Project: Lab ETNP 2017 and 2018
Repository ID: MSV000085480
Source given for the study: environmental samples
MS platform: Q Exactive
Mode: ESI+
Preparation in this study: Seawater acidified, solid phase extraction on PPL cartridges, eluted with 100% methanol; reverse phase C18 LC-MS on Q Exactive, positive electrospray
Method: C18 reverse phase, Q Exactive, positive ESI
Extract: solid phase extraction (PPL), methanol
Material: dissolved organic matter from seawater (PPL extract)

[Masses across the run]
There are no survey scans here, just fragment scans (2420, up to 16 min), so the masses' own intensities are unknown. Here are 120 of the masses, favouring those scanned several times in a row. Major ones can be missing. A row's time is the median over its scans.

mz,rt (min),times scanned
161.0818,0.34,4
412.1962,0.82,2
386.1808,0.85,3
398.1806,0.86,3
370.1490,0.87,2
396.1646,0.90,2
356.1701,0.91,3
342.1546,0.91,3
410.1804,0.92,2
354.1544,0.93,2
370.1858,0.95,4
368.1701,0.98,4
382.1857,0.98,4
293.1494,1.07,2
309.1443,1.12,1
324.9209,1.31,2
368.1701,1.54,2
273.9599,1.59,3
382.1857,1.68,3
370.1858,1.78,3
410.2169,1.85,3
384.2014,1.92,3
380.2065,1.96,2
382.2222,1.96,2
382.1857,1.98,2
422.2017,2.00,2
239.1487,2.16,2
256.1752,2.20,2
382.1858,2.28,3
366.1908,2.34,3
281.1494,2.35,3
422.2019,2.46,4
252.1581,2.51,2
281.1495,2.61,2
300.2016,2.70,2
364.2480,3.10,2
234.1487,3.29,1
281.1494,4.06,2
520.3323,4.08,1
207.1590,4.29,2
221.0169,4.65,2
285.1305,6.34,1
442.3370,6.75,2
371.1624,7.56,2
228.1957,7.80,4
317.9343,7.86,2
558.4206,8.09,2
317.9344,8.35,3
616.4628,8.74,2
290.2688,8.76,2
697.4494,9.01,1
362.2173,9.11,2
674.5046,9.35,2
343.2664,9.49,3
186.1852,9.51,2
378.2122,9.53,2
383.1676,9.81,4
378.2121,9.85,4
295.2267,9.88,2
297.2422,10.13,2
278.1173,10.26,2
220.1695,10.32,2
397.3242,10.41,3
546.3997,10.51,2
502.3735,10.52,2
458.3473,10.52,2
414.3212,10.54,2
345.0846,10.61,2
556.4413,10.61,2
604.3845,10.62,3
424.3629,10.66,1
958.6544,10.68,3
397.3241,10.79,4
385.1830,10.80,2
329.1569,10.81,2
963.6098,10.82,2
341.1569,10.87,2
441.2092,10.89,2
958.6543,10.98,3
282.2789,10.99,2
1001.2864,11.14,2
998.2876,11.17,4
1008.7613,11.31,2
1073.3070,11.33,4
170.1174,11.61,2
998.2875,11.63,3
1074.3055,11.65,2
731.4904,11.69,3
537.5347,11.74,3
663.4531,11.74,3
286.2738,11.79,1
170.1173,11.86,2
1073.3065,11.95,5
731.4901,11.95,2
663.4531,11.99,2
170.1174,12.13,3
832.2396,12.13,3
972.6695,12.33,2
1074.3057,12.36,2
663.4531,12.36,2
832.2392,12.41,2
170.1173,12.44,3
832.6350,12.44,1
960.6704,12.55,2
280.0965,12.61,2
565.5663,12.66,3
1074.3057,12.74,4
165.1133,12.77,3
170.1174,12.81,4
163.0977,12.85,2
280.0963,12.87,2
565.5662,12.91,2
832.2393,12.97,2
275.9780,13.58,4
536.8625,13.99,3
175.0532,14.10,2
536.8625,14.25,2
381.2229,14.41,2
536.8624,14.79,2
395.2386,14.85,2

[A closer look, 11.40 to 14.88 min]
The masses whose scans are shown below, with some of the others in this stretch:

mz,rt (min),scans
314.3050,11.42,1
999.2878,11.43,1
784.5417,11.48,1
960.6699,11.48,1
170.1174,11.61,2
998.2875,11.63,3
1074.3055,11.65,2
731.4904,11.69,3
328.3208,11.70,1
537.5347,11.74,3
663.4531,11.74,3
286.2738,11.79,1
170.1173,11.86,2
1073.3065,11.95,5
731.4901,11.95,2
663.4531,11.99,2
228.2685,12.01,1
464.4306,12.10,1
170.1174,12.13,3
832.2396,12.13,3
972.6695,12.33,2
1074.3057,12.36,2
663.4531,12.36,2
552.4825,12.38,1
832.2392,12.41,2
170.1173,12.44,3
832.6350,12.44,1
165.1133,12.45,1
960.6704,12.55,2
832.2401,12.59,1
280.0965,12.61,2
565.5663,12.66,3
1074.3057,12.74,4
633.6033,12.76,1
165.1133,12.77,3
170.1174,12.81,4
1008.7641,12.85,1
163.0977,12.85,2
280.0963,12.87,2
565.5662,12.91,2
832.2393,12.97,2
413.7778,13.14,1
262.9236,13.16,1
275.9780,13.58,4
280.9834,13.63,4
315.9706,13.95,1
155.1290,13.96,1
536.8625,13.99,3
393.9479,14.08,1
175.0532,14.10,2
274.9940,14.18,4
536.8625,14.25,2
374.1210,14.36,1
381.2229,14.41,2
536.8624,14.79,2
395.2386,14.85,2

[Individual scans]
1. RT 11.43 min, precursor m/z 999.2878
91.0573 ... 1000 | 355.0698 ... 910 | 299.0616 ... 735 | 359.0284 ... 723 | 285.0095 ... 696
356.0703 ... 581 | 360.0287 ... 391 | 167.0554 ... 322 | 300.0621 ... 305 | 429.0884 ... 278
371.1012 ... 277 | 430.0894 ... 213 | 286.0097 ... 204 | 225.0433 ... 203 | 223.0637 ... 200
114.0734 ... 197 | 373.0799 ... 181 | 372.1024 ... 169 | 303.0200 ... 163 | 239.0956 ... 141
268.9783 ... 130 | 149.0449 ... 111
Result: Likely siloxane background ion. Estimated probability 0.95.

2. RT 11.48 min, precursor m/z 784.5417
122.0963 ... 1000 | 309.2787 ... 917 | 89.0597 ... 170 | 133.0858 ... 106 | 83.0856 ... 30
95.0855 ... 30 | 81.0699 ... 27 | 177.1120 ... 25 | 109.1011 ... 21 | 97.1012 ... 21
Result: Small ions: 133.0858 C6H13O3+, 122.0963 C8H12N+, 89.0597 C4H9O2+. No confident formula. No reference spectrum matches.

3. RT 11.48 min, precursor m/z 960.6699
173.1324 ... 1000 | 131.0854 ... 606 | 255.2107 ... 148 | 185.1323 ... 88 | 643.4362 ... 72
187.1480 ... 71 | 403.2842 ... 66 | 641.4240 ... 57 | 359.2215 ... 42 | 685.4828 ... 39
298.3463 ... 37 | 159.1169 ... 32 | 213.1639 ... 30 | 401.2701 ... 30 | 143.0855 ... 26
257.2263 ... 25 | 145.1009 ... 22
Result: Small ions: 173.1324 C13H17+, 131.0854 C10H11+. No confident formula. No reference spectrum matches.

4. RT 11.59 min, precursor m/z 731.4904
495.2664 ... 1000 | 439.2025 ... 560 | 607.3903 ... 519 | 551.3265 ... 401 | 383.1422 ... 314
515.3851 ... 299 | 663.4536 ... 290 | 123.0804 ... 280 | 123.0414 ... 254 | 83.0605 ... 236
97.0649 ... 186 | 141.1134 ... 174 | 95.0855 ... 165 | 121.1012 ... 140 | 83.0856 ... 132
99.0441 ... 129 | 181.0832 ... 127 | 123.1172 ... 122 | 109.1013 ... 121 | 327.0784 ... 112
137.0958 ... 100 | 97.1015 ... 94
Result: Small ions: 141.1134 C6H13N4+, 137.0958 C9H13O+, 123.1172 C9H15+, 123.0804 C8H11O+, 121.1012 C9H13+, 109.1013 C8H13+, 99.0441 C5H7O2+, 97.1015 C7H13+, 97.0649 C6H9O+, 95.0855 C7H11+, 83.0856 C6H11+, 83.0605 C4H7N2+. No confident formula. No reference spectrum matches.

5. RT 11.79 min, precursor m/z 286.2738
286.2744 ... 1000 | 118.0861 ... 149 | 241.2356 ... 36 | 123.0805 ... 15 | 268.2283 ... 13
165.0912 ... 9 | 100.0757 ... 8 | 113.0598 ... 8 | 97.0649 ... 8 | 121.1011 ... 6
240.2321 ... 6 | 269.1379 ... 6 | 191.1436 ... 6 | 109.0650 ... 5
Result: Ion C17H36NO2+, likely [M+H]+ of C17H35NO2; structure open. Estimated probability 0.83.
Annotated peaks: m/z 286.2744 C17H36NO2+ precursor | m/z 240.2321 C15H30NO+ loss of C2H6O | m/z 123.0805 C8H11O+ | m/z 121.1011 C9H13+ | m/z 118.0861 C5H12NO2+ | m/z 113.0598 C6H9O2+ | m/z 100.0757 C5H10NO+ | m/z 97.0649 C6H9O+

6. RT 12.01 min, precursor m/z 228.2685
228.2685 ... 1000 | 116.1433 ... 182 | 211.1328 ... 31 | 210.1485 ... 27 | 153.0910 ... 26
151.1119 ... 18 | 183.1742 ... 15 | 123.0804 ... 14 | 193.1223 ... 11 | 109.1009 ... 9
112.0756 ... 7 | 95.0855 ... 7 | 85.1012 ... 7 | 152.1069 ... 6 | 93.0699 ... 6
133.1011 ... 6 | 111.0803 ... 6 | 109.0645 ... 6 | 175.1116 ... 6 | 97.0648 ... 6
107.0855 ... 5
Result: Best ion formula, uncertain: C15H34N+. Estimated probability 0.81.
Annotated peaks: m/z 228.2685 C15H34N+ precursor | m/z 116.1433 C7H18N+

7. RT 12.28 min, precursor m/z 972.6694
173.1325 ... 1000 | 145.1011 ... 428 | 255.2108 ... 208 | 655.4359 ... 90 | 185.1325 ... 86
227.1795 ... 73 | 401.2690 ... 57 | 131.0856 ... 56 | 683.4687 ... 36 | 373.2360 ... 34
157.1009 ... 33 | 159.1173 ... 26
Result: Small ions: 173.1325 C13H17+, 145.1011 C11H13+, 131.0856 C10H11+. No confident formula. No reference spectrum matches.

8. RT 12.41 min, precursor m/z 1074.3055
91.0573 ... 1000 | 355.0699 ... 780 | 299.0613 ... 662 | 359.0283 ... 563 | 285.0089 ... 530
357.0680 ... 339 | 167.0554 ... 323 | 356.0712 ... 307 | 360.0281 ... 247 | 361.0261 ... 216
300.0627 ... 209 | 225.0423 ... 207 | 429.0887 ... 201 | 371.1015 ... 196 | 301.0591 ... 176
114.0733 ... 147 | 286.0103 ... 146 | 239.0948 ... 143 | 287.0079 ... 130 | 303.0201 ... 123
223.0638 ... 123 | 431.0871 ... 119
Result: Likely siloxane background ion. Estimated probability 0.95.

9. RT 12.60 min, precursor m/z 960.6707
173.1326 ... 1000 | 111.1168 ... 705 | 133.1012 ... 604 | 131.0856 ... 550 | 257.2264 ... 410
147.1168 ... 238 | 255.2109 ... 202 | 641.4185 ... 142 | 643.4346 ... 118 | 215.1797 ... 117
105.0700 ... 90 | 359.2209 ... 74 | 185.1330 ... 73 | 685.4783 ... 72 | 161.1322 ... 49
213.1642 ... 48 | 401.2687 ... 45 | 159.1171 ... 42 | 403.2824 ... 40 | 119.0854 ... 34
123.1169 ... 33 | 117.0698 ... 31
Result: Ion C62H90NO7+, likely [M+NH4]+ of C62H86O7; structure open. Estimated probability 0.78.
Annotated peaks: m/z 643.4346 C42H59O5+ | m/z 641.4185 C42H57O5+ | m/z 401.2687 C25H37O4+ | m/z 359.2209 C22H31O4+ | m/z 257.2264 C19H29+ | m/z 255.2109 C19H27+ | m/z 215.1797 C16H23+ | m/z 213.1642 C16H21+ | m/z 185.1330 C14H17+ | m/z 173.1326 C13H17+ | m/z 161.1322 C12H17+ | m/z 159.1171 C12H15+ | m/z 147.1168 C11H15+ | m/z 133.1012 C10H13+ | m/z 131.0856 C10H11+ | m/z 111.1168 C8H15+ | m/z 105.0700 C8H9+

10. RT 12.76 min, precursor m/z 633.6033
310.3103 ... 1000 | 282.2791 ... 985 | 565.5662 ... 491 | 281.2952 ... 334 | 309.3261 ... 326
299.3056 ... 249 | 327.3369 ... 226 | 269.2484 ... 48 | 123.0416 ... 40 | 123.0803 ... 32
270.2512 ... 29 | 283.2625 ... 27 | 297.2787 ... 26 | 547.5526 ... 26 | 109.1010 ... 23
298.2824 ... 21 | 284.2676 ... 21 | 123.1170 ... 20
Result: Formula candidates: C39H77N4O2+ 0.16. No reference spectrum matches.

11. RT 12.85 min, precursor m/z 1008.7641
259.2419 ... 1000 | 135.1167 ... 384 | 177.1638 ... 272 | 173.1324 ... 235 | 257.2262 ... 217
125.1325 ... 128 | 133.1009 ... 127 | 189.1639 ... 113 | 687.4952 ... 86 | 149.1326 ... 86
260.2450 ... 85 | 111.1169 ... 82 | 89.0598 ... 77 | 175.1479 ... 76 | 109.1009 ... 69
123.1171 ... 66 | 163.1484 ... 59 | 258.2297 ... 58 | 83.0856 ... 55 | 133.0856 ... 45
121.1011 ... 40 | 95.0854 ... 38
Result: Small ions: 173.1324 C13H17+, 163.1484 C12H19+, 149.1326 C11H17+, 135.1167 C10H15+, 133.1009 C10H13+, 125.1325 C9H17+, 123.1171 C9H15+, 111.1169 C8H15+, 109.1009 C8H13+, 89.0598 C4H9O2+, 83.0856 C6H11+. No confident formula. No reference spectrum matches.

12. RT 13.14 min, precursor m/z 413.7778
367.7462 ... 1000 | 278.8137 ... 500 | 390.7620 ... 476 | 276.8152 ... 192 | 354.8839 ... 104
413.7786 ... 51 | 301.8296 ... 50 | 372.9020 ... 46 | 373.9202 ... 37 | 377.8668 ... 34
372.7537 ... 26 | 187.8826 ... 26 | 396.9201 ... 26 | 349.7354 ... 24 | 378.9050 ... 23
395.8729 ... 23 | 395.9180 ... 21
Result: Likely inorganic or metal-containing ion. Estimated probability 0.80.

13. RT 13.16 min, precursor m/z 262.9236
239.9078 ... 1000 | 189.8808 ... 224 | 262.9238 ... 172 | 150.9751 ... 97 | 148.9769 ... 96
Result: Likely inorganic or metal-containing ion. Estimated probability 0.80.

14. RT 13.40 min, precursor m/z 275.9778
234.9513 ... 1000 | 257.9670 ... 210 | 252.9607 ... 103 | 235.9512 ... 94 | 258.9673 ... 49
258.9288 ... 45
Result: Likely inorganic or metal-containing ion. Estimated probability 0.80.

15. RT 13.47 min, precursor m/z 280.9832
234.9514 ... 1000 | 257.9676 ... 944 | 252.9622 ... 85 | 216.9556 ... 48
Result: Likely inorganic or metal-containing ion. Estimated probability 0.80.

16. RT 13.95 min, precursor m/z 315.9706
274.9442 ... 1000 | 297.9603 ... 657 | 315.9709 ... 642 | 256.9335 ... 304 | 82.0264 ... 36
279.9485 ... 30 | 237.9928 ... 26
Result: Likely inorganic or metal-containing ion. Estimated probability 0.80.

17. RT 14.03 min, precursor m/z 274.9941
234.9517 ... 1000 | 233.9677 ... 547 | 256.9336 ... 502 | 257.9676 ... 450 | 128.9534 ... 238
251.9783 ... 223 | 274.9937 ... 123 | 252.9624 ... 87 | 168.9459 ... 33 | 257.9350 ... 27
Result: Likely inorganic or metal-containing ion. Estimated probability 0.80.

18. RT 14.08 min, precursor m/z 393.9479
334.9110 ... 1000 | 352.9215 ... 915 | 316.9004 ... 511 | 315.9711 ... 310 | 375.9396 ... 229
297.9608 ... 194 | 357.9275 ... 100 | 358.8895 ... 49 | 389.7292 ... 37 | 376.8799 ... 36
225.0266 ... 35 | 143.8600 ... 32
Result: Likely inorganic or metal-containing ion. Estimated probability 0.80.

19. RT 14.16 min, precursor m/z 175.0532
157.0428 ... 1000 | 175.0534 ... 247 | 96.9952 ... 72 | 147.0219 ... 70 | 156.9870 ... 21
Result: Ion C6H11N2O2S+, likely [M+H]+ of C6H10N2O2S; structure open. Estimated probability 0.78.
Annotated peaks: m/z 175.0534 C6H11N2O2S+ precursor | m/z 157.0428 C6H9N2OS+ loss of H2O | m/z 147.0219 C4H7N2O2S+ loss of C2H4

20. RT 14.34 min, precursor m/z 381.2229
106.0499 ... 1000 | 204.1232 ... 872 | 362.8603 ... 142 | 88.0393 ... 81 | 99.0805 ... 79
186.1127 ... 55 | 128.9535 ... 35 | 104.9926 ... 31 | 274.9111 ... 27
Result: Formula candidates: C16H33N2O8+ 0.61. If C16H33N2O8+: assigned ions: 204.1232 C9H18NO4+, 186.1127 C9H16NO3+, 106.0499 C3H8NO3+, 99.0805 C6H11O+, 88.0393 C3H6NO2+. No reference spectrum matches.

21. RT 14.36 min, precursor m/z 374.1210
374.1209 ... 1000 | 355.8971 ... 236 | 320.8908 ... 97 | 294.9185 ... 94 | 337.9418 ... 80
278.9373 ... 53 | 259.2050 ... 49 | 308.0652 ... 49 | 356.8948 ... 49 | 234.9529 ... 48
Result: The ion is C14H25KNO8+. Another ion of the same compound would help confirm this.

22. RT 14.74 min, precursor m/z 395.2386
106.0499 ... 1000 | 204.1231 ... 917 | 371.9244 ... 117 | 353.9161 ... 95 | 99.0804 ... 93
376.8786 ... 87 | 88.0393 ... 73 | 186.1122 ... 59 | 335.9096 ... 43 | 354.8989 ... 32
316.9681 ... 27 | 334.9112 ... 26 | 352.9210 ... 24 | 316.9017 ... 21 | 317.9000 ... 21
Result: Small ions: 106.0499 C3H8NO3+, 99.0804 C6H11O+, 88.0393 C3H6NO2+. Formula candidates: C17H35N2O8+ 0.27. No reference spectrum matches.

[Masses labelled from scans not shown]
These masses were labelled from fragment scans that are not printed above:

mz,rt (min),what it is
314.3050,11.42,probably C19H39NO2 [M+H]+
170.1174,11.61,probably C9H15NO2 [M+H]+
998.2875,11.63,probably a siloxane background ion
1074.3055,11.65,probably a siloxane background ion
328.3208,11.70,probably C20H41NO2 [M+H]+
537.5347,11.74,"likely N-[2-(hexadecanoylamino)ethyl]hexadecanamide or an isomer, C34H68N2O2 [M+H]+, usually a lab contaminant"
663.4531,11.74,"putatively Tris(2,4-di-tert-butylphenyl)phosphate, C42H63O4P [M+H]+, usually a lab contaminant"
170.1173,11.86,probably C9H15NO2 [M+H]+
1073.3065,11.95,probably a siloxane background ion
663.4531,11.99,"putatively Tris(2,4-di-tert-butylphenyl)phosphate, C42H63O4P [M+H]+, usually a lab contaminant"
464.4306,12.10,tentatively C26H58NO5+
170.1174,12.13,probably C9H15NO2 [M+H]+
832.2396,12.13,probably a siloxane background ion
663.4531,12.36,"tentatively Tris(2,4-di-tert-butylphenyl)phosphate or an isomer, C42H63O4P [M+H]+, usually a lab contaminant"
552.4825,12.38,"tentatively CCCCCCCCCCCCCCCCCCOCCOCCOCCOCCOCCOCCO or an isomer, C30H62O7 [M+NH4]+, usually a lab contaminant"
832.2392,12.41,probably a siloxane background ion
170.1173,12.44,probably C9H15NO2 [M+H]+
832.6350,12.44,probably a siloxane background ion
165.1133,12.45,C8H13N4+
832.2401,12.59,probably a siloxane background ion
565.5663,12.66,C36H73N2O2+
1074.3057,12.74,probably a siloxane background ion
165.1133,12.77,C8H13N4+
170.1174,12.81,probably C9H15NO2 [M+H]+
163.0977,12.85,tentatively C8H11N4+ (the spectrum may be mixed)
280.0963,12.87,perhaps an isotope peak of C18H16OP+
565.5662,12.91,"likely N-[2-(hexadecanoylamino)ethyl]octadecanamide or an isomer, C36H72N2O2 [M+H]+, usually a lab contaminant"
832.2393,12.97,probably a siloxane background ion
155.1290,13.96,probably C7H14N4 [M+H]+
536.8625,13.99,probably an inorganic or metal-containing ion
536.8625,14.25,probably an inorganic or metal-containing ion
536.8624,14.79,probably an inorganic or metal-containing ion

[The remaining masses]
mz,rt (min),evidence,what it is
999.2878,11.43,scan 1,probably a siloxane background ion
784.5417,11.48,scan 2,unassigned
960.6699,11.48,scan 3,unassigned
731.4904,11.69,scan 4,unassigned
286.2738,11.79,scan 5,probably C17H35NO2 [M+H]+
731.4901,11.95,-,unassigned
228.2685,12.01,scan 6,tentatively C15H34N+
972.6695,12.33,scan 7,unassigned
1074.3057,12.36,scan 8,probably a siloxane background ion
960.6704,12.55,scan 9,probably C62H86O7 [M+NH4]+
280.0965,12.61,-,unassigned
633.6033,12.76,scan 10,unassigned
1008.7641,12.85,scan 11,unassigned
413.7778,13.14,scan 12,probably an inorganic or metal-containing ion
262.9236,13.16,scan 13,probably an inorganic or metal-containing ion
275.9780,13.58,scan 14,probably an inorganic or metal-containing ion
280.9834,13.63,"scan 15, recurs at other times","probably an inorganic or metal-containing ion (perhaps background, or a peak's tail)"
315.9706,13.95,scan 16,probably an inorganic or metal-containing ion
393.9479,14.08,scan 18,probably an inorganic or metal-containing ion
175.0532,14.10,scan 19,probably C6H10N2O2S [M+H]+
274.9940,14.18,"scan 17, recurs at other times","probably an inorganic or metal-containing ion (perhaps background, or a peak's tail)"
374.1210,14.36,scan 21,probably C14H25KNO8+
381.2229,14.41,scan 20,unassigned
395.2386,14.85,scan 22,unassigned